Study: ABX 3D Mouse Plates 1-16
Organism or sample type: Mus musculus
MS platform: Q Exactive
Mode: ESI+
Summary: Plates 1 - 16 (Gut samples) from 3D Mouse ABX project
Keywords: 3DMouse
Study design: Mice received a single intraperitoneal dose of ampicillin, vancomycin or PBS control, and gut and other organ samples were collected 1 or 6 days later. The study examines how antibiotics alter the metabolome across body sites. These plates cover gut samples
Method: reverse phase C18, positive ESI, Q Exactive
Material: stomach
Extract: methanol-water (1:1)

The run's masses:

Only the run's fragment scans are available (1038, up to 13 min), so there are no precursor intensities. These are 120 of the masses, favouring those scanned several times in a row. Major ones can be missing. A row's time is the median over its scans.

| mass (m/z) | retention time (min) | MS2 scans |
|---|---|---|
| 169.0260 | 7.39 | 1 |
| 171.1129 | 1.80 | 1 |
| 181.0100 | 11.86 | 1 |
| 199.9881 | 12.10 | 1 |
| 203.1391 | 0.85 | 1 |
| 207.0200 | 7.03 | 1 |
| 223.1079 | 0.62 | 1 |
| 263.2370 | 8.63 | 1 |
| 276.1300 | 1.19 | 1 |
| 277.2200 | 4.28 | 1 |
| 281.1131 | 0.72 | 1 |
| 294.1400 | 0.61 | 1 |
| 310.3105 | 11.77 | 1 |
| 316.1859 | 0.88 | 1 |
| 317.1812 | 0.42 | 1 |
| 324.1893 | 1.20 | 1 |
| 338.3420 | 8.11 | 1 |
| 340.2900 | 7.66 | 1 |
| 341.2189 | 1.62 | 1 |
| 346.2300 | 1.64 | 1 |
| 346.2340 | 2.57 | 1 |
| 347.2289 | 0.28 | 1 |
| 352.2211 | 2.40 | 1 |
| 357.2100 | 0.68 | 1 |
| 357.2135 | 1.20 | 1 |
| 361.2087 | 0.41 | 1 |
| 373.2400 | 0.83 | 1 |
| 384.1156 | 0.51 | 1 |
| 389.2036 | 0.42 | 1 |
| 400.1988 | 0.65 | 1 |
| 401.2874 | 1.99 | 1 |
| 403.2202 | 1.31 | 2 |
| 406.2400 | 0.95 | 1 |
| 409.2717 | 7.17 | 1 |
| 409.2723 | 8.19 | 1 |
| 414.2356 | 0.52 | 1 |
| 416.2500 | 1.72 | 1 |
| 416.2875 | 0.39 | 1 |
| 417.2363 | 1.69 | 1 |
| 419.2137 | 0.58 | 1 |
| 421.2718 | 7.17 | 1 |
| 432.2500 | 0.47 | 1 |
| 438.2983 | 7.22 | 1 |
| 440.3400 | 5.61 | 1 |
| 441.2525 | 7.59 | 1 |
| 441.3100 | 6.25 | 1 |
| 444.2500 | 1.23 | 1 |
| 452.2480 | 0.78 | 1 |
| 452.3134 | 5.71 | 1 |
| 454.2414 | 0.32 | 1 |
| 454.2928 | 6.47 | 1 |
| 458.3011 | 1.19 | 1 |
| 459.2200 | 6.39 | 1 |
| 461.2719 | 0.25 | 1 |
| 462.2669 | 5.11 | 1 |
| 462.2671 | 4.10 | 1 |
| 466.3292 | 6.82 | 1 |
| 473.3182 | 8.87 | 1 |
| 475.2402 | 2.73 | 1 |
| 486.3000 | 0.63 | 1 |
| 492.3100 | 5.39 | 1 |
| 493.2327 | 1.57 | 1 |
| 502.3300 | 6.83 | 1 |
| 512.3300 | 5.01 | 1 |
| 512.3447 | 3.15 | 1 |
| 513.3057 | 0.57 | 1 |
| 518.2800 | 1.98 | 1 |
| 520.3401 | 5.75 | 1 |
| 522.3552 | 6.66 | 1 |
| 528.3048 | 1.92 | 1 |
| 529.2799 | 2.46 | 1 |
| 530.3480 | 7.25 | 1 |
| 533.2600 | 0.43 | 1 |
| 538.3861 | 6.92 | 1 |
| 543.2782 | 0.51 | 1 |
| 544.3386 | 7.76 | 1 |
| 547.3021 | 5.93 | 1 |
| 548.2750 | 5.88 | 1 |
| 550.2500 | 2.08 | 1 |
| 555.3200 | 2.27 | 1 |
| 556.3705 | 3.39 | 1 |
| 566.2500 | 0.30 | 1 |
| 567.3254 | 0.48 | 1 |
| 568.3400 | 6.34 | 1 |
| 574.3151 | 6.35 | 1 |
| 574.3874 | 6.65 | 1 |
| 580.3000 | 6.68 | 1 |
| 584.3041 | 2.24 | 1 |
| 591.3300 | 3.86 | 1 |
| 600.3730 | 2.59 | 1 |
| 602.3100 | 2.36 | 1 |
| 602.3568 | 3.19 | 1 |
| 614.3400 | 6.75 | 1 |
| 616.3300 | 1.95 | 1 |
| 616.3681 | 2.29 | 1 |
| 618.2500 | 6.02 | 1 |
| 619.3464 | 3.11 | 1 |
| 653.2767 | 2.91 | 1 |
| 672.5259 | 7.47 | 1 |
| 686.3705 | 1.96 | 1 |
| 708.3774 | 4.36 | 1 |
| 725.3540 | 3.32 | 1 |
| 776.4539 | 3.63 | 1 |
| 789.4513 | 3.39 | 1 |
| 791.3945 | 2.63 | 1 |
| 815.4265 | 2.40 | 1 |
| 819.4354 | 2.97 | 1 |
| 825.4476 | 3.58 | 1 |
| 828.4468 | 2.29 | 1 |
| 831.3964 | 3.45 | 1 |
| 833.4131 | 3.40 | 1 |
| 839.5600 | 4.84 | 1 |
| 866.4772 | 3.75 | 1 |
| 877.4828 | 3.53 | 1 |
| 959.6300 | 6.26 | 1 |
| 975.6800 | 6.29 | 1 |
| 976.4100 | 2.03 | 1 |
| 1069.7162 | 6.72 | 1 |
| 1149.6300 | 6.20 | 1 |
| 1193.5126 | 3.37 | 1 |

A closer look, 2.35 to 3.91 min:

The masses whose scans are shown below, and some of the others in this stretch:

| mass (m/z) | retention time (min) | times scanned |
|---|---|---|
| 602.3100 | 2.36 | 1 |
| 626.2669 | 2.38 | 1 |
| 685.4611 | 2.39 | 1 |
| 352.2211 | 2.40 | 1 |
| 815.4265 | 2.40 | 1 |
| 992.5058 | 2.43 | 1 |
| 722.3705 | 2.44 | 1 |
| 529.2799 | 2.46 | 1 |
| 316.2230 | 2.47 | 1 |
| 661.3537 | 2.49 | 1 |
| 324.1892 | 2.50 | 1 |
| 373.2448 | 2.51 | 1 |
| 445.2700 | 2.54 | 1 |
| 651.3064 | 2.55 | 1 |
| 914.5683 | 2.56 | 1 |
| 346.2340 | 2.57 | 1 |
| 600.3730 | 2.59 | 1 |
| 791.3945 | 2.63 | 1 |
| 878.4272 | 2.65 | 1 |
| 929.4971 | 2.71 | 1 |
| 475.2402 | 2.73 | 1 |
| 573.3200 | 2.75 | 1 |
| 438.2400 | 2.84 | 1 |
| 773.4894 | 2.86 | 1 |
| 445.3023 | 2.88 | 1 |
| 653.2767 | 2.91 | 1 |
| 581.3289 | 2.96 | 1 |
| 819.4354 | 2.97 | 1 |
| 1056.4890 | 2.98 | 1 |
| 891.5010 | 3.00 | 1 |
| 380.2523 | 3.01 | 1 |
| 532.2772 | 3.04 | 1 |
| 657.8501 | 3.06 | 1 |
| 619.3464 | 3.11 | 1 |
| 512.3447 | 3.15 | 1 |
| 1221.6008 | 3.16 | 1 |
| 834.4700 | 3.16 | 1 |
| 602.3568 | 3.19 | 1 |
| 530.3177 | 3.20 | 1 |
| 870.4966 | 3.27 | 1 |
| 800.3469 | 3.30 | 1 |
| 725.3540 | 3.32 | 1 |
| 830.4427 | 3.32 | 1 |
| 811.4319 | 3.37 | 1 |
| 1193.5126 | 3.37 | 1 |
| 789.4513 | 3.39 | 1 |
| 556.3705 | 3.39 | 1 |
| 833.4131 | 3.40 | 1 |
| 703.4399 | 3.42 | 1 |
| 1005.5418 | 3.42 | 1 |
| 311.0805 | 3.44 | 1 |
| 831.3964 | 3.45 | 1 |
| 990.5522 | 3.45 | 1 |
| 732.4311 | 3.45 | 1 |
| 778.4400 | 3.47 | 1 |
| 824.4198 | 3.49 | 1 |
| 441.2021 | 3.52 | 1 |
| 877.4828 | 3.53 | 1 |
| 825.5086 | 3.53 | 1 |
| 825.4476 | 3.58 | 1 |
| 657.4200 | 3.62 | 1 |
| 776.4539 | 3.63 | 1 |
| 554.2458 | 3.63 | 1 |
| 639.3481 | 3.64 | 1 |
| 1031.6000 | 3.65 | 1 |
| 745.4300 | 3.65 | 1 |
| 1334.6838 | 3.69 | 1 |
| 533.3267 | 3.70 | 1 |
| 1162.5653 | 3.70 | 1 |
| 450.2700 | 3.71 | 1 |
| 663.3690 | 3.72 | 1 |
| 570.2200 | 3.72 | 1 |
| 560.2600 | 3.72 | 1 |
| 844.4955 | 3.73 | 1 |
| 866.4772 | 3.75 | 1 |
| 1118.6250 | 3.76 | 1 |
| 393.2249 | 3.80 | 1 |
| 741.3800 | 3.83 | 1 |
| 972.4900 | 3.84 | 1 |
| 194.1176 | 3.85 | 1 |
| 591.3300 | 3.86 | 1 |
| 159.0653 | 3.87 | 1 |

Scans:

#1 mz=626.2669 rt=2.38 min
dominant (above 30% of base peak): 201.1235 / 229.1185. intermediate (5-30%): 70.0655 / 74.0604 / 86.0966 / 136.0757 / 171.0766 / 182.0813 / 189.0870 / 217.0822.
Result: Tentatively CC(C)CC(NC(=O)C(N)CC(=O)O)C(=O)NC(C(=O)NC(CC(=O)O)C(=O)NC(Cc1ccc(O)cc1)C(=O)O)C(C)O or a related isomer (C27H39N5O12, [M+H]+). Confidence 0.52. Class: Polypeptides.
Annotated peaks:
- m/z 229.1185 C10H17N2O4+
- m/z 217.0822 C8H13N2O5+
- m/z 201.1235 C9H17N2O3+
- m/z 189.0870 C7H13N2O4+
- m/z 182.0813 C9H12NO3+
- m/z 171.0766 C7H11N2O3+
- m/z 136.0757 C8H10NO+
- m/z 86.0966 C5H12N+
- m/z 74.0604 C3H8NO+
- m/z 70.0655 C4H8N+

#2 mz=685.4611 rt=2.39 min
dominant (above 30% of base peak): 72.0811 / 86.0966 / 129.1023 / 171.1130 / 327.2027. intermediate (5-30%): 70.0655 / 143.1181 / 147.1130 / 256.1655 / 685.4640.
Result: C32H61N8O8+; most likely C32H60N8O8 as [M+H]+. No structure assigned. Confidence 0.82.
Annotated peaks:
- m/z 685.4640 C32H61N8O8+ (precursor)
- m/z 256.1655 C12H22N3O3+
- m/z 171.1130 C8H15N2O2+
- m/z 147.1130 C6H15N2O2+
- m/z 143.1181 C7H15N2O+
- m/z 86.0966 C5H12N+
- m/z 72.0811 C4H10N+
- m/z 70.0655 C4H8N+

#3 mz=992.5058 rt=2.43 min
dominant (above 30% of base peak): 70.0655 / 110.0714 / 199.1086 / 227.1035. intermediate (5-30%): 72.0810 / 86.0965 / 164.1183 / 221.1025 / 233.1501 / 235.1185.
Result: Fragments with one fitting formula: 164.1183 C9H14N3+, 110.0714 C5H8N3+, 86.0965 C5H12N+, 72.0810 C4H10N+, 70.0655 C4H8N+. Commonly read as 110.0714 (histidine immonium), 70.0655 (proline immonium), though other structures fit.

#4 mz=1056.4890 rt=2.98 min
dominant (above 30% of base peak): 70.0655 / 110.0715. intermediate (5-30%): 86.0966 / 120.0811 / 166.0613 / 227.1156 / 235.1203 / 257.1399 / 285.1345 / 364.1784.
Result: Best ion formula, uncertain: C50H66N13O13+. Confidence 0.61.
Annotated peaks:
- m/z 257.1399 C14H17N4O+
- m/z 235.1203 C13H17NO3+•
- m/z 227.1156 C11H17NO4+•
- m/z 166.0613 C7H8N3O2+
- m/z 120.0811 C8H10N+
- m/z 110.0715 C5H8N3+
- m/z 86.0966 C5H12N+
- m/z 70.0655 C4H8N+

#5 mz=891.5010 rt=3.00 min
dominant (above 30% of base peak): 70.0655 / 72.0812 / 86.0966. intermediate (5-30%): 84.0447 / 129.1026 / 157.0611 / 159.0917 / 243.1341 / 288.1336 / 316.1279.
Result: Fragments with one fitting formula: 159.0917 C10H11N2+, 157.0611 C6H9N2O3+, 86.0966 C5H12N+, 84.0447 C4H6NO+, 72.0812 C4H10N+, 70.0655 C4H8N+. Commonly read as 159.0917 (tryptophan immonium), 86.0966 (leucine or isoleucine immonium), 70.0655 (proline immonium), though other structures fit.

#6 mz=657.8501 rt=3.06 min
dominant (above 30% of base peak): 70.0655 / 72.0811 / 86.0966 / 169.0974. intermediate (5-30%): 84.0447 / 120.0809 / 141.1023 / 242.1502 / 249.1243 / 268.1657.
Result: Fragments with one fitting formula: 169.0974 C8H13N2O2+, 141.1023 C7H13N2O+, 120.0809 C8H10N+, 86.0966 C5H12N+, 84.0447 C4H6NO+, 72.0811 C4H10N+, 70.0655 C4H8N+. Commonly read as 120.0809 (phenylalanine immonium), 86.0966 (leucine or isoleucine immonium), 70.0655 (proline immonium), though other structures fit.

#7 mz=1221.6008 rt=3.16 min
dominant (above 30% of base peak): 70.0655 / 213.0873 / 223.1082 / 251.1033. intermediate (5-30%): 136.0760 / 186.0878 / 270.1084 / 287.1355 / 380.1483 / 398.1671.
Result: Fragments with one fitting formula: 136.0760 C8H10NO+, 70.0655 C4H8N+. Commonly read as 136.0760 (tyrosine immonium), 70.0655 (proline immonium), though other structures fit.

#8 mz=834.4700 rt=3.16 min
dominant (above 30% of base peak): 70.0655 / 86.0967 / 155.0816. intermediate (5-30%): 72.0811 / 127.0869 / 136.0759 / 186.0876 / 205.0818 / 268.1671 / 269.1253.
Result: Fragments with one fitting formula: 155.0816 C7H11N2O2+, 136.0759 C8H10NO+, 127.0869 C6H11N2O+, 86.0967 C5H12N+, 72.0811 C4H10N+, 70.0655 C4H8N+. Commonly read as 136.0759 (tyrosine immonium), 86.0967 (leucine or isoleucine immonium), 70.0655 (proline immonium), though other structures fit.

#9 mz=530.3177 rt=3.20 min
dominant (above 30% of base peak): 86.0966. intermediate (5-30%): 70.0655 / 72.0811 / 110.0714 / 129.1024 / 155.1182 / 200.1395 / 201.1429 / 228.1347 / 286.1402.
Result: C24H44N5O8+; most likely C24H43N5O8 as [M+H]+. No structure assigned. A better scan would help confirm this. Confidence 0.77.
Annotated peaks:
- m/z 286.1402 C12H20N3O5+
- m/z 228.1347 C10H18N3O3+
- m/z 200.1395 C9H18N3O2+
- m/z 155.1182 C8H15N2O+
- m/z 110.0714 C5H8N3+
- m/z 86.0966 C5H12N+
- m/z 72.0811 C4H10N+
- m/z 70.0655 C4H8N+

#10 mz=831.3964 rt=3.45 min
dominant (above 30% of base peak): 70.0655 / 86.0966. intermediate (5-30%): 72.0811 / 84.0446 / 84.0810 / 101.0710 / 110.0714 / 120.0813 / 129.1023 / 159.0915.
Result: Fragments with one fitting formula: 159.0915 C10H11N2+, 120.0813 C8H10N+, 110.0714 C5H8N3+, 101.0710 C4H9N2O+, 86.0966 C5H12N+, 84.0810 C5H10N+, 84.0446 C4H6NO+, 72.0811 C4H10N+, 70.0655 C4H8N+. Commonly read as 120.0813 (phenylalanine immonium), 110.0714 (histidine immonium), 86.0966 (leucine or isoleucine immonium), though other structures fit.

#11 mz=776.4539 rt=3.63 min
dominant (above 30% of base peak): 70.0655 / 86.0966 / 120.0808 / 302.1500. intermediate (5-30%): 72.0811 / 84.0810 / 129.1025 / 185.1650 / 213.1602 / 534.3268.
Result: C36H63N7NaO10+; most likely C36H63N7O10 as [M+Na]+. No structure assigned. Another ion of the same compound would help confirm this. Confidence 0.87.
Annotated peaks:
- m/z 302.1500 C16H20N3O3+
- m/z 213.1602 C11H21N2O2+
- m/z 185.1650 C10H21N2O+
- m/z 120.0808 C8H10N+
- m/z 86.0966 C5H12N+
- m/z 84.0810 C5H10N+
- m/z 72.0811 C4H10N+
- m/z 70.0655 C4H8N+

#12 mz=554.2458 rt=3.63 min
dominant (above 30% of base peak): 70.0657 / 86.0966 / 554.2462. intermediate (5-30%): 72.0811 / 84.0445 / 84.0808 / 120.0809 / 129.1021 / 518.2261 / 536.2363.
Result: Neutral losses: H2O to 536.2363, 2 H2O to 518.2261. Fragments with one fitting formula: 120.0809 C8H10N+, 86.0966 C5H12N+, 84.0808 C5H10N+, 84.0445 C4H6NO+, 72.0811 C4H10N+, 70.0657 C4H8N+. Commonly read as 120.0809 (phenylalanine immonium), 86.0966 (leucine or isoleucine immonium), 84.0808 (lysine or pipecolate immonium), though other structures fit.

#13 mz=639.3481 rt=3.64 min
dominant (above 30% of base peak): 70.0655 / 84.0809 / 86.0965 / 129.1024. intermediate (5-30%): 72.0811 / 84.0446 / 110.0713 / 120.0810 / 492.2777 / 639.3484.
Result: Fragments with one fitting formula: 120.0810 C8H10N+, 110.0713 C5H8N3+, 86.0965 C5H12N+, 84.0809 C5H10N+, 84.0446 C4H6NO+, 72.0811 C4H10N+, 70.0655 C4H8N+. Commonly read as 120.0810 (phenylalanine immonium), 110.0713 (histidine immonium), 86.0965 (leucine or isoleucine immonium), though other structures fit.

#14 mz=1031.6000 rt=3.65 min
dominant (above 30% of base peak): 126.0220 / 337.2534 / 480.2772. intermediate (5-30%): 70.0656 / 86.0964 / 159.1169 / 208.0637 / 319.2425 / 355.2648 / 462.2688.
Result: Fragments with one fitting formula: 159.1169 C12H15+, 86.0964 C5H12N+, 70.0656 C4H8N+. Commonly read as 86.0964 (leucine or isoleucine immonium), 70.0656 (proline immonium), though other structures fit.

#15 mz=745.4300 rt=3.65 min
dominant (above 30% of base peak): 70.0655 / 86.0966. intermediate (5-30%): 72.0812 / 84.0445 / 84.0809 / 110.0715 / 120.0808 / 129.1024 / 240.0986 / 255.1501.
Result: Fragments with one fitting formula: 120.0808 C8H10N+, 110.0715 C5H8N3+, 86.0966 C5H12N+, 84.0809 C5H10N+, 84.0445 C4H6NO+, 72.0812 C4H10N+, 70.0655 C4H8N+. Commonly read as 86.0966 (leucine or isoleucine immonium), 84.0445 (glutamate or glutamine fragment), 70.0655 (proline immonium), though other structures fit.

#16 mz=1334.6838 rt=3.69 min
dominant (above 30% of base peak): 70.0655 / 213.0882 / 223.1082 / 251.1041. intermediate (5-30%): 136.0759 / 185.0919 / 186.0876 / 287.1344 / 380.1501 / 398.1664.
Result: Fragments with one fitting formula: 136.0759 C8H10NO+, 70.0655 C4H8N+. Commonly read as 136.0759 (tyrosine immonium), 70.0655 (proline immonium), though other structures fit.

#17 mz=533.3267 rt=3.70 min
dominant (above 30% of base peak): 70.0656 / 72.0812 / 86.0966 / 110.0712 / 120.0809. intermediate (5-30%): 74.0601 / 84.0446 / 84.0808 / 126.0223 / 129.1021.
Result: Best ion formula, uncertain: C26H49N2O7S+. A better scan would help confirm this. Confidence 0.74.
Candidates for C26H45NO7S [M+NH4]+, with the chance of each:
- CC(CCC(=O)NCCS(=O)(=O)O)C1CCC2C3(O)CCC4CC(O)CCC4(C)C3CC(O)C12C 8%
- taurohyocholic acid, CC(CCC(=O)NCCS(=O)(=O)O)C1CCC2C3C(O)C(O)C4CC(O)CCC4(C)C3CCC12C 4%
- not listed 88%
Annotated peaks:
- m/z 126.0223 C2H8NO3S+
- m/z 120.0809 C8H10N+
- m/z 86.0966 C5H12N+
- m/z 84.0808 C5H10N+
- m/z 84.0446 C4H6NO+
- m/z 74.0601 C3H8NO+
- m/z 72.0812 C4H10N+
- m/z 70.0656 C4H8N+

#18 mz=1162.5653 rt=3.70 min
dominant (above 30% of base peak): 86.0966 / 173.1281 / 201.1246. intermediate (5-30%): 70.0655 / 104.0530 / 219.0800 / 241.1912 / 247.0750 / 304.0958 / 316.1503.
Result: Fragments with one fitting formula: 86.0966 C5H12N+, 70.0655 C4H8N+. Commonly read as 86.0966 (leucine or isoleucine immonium), 70.0655 (proline immonium), though other structures fit.

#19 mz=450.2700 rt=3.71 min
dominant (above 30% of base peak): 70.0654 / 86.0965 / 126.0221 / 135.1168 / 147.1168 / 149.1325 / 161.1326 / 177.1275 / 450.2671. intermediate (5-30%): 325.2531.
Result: Tentatively CC(CC(=O)NCCS(=O)(=O)O)C1CCC2C3C(O)CC4CC(O)CCC4(C)C3CCC12C or a related isomer (C25H43NO6S, [M+H-2H2O]+). Confidence 0.67. Class: Steroids and steroid derivatives.
Annotated peaks:
- m/z 450.2671 C25H40NO4S+ (precursor)
- m/z 325.2531 C23H33O+
- m/z 177.1275 C12H17O+
- m/z 161.1326 C12H17+
- m/z 149.1325 C11H17+
- m/z 147.1168 C11H15+
- m/z 135.1168 C10H15+
- m/z 126.0221 C2H8NO3S+
- m/z 86.0965 C5H12N+
- m/z 70.0654 C4H8N+

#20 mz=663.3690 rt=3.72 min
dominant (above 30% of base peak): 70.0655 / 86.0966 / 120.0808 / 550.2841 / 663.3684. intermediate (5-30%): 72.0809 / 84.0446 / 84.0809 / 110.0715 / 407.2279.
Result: C30H52N6NaO9+; most likely C30H52N6O9 as [M+Na]+. No structure assigned. Another ion of the same compound would help confirm this. Confidence 0.73.
Annotated peaks:
- m/z 663.3684 C30H52N6NaO9+ (precursor)
- m/z 550.2841 C24H41N5NaO8+
- m/z 120.0808 C8H10N+
- m/z 110.0715 C5H8N3+
- m/z 86.0966 C5H12N+
- m/z 84.0809 C5H10N+
- m/z 84.0446 C4H6NO+
- m/z 72.0809 C4H10N+
- m/z 70.0655 C4H8N+

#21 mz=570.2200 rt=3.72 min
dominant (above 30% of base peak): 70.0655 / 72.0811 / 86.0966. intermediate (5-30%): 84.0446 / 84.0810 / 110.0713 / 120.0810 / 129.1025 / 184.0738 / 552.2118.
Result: Ranked ion formulas (unconfirmed): C25H37N3O10P+ 0.13; C27H32N5O9+ 0.12. Fragments with one fitting formula: 120.0810 C8H10N+, 110.0713 C5H8N3+, 86.0966 C5H12N+, 84.0810 C5H10N+, 84.0446 C4H6NO+, 72.0811 C4H10N+, 70.0655 C4H8N+. Commonly read as 110.0713 (histidine immonium), 84.0810 (lysine or pipecolate immonium), 70.0655 (proline immonium), though other structures fit.

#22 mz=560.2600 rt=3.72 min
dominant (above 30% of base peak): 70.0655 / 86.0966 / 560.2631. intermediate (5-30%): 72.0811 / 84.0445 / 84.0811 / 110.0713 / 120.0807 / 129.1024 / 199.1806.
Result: Ranked ion formulas (unconfirmed): C28H38N3O9+ 0.22. Fragments with one fitting formula: 120.0807 C8H10N+, 110.0713 C5H8N3+, 86.0966 C5H12N+, 84.0811 C5H10N+, 84.0445 C4H6NO+, 72.0811 C4H10N+, 70.0655 C4H8N+. Commonly read as 120.0807 (phenylalanine immonium), 86.0966 (leucine or isoleucine immonium), 84.0811 (lysine or pipecolate immonium), though other structures fit.

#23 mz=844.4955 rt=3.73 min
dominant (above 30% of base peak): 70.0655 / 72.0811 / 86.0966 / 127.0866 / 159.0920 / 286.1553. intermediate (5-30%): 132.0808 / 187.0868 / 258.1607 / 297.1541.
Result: Best ion formula, uncertain: C41H66N9O10+. A better scan would help confirm this. Confidence 0.83.
Annotated peaks:
- m/z 297.1541 C12H25O8+
- m/z 286.1553 C16H20N3O2+
- m/z 258.1607 C15H20N3O+
- m/z 187.0868 C11H11N2O+
- m/z 159.0920 C10H11N2+
- m/z 132.0808 C9H10N+
- m/z 127.0866 C6H11N2O+
- m/z 86.0966 C5H12N+
- m/z 72.0811 C4H10N+
- m/z 70.0655 C4H8N+

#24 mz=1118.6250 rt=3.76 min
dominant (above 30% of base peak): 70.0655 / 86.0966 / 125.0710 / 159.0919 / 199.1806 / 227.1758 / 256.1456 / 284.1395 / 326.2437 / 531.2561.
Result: Best ion formula, uncertain: C56H84N11O13+. Confidence 0.77.
Annotated peaks:
- m/z 326.2437 C17H32N3O3+
- m/z 284.1395 C16H18N3O2+
- m/z 256.1456 C15H18N3O+
- m/z 227.1758 C12H23N2O2+
- m/z 199.1806 C11H23N2O+
- m/z 159.0919 C10H11N2+
- m/z 125.0710 C6H9N2O+
- m/z 86.0966 C5H12N+
- m/z 70.0655 C4H8N+

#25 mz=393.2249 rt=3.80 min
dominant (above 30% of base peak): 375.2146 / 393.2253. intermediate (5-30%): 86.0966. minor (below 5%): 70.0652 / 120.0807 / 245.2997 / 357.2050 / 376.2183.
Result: Neutral losses: H2O to 375.2146. Fragments with one fitting formula: 120.0807 C8H10N+, 86.0966 C5H12N+. Commonly read as 86.0966 (leucine or isoleucine immonium), though other structures fit.

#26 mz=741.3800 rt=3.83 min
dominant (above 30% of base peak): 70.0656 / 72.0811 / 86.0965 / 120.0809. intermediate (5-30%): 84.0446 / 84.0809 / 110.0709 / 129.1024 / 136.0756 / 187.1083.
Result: Fragments with one fitting formula: 136.0756 C8H10NO+, 120.0809 C8H10N+, 110.0709 C5H8N3+, 86.0965 C5H12N+, 84.0809 C5H10N+, 84.0446 C4H6NO+, 72.0811 C4H10N+, 70.0656 C4H8N+. Commonly read as 120.0809 (phenylalanine immonium), 110.0709 (histidine immonium), 86.0965 (leucine or isoleucine immonium), though other structures fit.

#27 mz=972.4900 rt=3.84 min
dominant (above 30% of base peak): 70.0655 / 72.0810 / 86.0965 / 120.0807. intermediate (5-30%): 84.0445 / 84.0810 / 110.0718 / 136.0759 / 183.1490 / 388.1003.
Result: Best ion formula, uncertain: C50H67N8O12+. What was isolated is the M+1 isotope of that ion. Confidence 0.70.

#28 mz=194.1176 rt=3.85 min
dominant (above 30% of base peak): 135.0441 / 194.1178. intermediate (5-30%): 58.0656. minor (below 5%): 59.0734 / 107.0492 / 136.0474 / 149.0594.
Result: [M]+ of C11H16NO2; best candidate, uncertain: (4-carboxyphenyl)methyl-trimethylazanium, C[N+](C)(C)Cc1ccc(C(=O)O)cc1. Confidence 0.58.
Candidates for C11H16NO2 [M]+, with the chance of each:
- (4-carboxyphenyl)methyl-trimethylazanium, C[N+](C)(C)Cc1ccc(C(=O)O)cc1 58%
- (3-carboxyphenyl)methyl-trimethylazanium, C[N+](C)(C)Cc1cccc(C(=O)O)c1 6%
- not listed 36%
Annotated peaks:
- m/z 194.1178 C11H16NO2+ (precursor)
- m/z 135.0441 C8H7O2+ loss of C3H9N
- m/z 107.0492 C7H7O+ loss of C4H9NO
- m/z 58.0656 C3H8N+

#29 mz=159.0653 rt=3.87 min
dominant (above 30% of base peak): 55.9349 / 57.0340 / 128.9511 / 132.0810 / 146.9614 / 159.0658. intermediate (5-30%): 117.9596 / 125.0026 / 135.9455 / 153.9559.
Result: Best ion formula, uncertain: C7H11O4+.

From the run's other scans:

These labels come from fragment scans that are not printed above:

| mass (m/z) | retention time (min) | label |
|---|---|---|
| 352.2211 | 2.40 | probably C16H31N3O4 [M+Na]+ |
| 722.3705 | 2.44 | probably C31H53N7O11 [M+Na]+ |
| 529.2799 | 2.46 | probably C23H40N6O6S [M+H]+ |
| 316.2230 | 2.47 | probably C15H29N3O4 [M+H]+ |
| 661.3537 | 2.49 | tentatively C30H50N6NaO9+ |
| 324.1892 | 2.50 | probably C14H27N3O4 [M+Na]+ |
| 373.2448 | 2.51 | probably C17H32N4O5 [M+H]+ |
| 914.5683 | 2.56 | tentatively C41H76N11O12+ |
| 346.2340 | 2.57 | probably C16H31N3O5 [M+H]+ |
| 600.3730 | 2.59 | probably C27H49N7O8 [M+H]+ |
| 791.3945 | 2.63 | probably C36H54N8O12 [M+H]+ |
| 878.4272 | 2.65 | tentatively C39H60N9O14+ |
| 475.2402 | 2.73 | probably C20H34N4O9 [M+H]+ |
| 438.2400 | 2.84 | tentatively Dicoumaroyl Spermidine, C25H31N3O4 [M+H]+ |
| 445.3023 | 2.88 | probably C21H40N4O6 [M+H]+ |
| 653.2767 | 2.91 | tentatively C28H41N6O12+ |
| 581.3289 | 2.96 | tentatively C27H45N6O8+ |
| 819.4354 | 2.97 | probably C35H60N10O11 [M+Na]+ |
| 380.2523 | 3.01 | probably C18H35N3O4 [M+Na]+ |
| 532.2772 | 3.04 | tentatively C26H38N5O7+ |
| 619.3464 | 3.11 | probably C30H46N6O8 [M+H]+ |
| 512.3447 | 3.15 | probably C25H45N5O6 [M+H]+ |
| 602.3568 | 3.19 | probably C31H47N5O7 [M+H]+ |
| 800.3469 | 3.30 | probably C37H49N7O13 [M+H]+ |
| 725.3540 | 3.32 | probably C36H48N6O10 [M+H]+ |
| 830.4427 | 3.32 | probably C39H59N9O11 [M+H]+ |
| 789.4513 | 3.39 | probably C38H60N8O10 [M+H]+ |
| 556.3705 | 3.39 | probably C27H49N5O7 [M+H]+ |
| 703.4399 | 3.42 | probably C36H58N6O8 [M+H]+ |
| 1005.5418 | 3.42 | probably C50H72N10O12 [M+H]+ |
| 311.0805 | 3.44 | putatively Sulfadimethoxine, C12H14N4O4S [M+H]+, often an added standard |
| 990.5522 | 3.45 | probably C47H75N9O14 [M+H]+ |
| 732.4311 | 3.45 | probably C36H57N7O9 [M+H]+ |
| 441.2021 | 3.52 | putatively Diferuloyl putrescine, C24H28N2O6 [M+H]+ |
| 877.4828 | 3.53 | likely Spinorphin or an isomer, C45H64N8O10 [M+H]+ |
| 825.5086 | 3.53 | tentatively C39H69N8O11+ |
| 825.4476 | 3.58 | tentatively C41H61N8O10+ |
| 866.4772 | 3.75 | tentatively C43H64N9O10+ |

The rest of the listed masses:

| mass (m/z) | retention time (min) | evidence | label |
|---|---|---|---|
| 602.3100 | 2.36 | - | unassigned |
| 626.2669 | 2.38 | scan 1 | tentatively CC(C)CC(NC(=O)C(N)CC(=O)O)C(=O)NC(C(=O)NC(CC(=O)O)C(=O)NC(Cc1ccc(O)cc1)C(=O)O)C(C)O or an isomer, C27H39N5O12 [M+H]+ |
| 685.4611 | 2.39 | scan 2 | probably C32H60N8O8 [M+H]+ |
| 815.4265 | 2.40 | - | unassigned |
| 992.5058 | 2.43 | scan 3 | unassigned |
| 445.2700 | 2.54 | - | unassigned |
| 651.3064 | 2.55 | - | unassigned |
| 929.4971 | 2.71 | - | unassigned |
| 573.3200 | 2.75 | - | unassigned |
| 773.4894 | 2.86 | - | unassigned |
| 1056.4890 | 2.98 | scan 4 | tentatively C50H66N13O13+ |
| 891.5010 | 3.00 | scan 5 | unassigned |
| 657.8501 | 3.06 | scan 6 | unassigned |
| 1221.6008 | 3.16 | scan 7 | unassigned |
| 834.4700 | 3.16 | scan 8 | unassigned |
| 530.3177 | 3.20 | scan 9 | probably C24H43N5O8 [M+H]+ |
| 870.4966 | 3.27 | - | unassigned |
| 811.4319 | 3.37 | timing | probably [M+Na]+ of the molecule that gives 789.4513 (C38H60N8O10) |
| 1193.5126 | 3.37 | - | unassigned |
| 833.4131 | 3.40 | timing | probably [M+2Na-H]+ of the molecule that gives 789.4513 (C38H60N8O10) |
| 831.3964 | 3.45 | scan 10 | unassigned |
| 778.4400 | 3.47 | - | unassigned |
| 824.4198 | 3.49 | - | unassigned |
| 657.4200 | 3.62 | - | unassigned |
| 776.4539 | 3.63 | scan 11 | probably C36H63N7O10 [M+Na]+ |
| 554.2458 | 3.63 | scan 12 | unassigned |
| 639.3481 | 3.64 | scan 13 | unassigned |
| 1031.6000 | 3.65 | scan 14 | unassigned |
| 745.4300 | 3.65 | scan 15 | unassigned |
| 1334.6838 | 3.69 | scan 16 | unassigned |
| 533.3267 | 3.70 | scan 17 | tentatively C26H49N2O7S+ |
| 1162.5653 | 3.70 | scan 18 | unassigned |
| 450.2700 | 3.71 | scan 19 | tentatively CC(CC(=O)NCCS(=O)(=O)O)C1CCC2C3C(O)CC4CC(O)CCC4(C)C3CCC12C or an isomer, C25H43NO6S [M+H-2H2O]+ |
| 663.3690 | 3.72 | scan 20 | probably C30H52N6O9 [M+Na]+ |
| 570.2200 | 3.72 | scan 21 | unassigned |
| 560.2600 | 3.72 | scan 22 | unassigned |
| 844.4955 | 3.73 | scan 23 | tentatively C41H66N9O10+ |
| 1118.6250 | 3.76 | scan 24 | tentatively C56H84N11O13+ |
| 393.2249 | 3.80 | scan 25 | unassigned |
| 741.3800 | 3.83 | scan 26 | unassigned |
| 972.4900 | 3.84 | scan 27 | perhaps an isotope peak of C50H67N8O12+ |
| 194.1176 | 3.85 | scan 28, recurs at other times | tentatively (4-carboxyphenyl)methyl-trimethylazanium, C11H16NO2 [M]+, usually a lab contaminant (perhaps background, or a peak's tail) |
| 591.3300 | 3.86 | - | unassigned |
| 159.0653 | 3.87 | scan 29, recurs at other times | tentatively C7H11O4+ (perhaps background, or a peak's tail) |

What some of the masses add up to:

- At 3.39 min, 3 masses probably come from one molecule, C38H60N8O10: 789.4513 [M+H]+, 811.4319 [M+Na]+ and 833.4131 [M+2Na-H]+.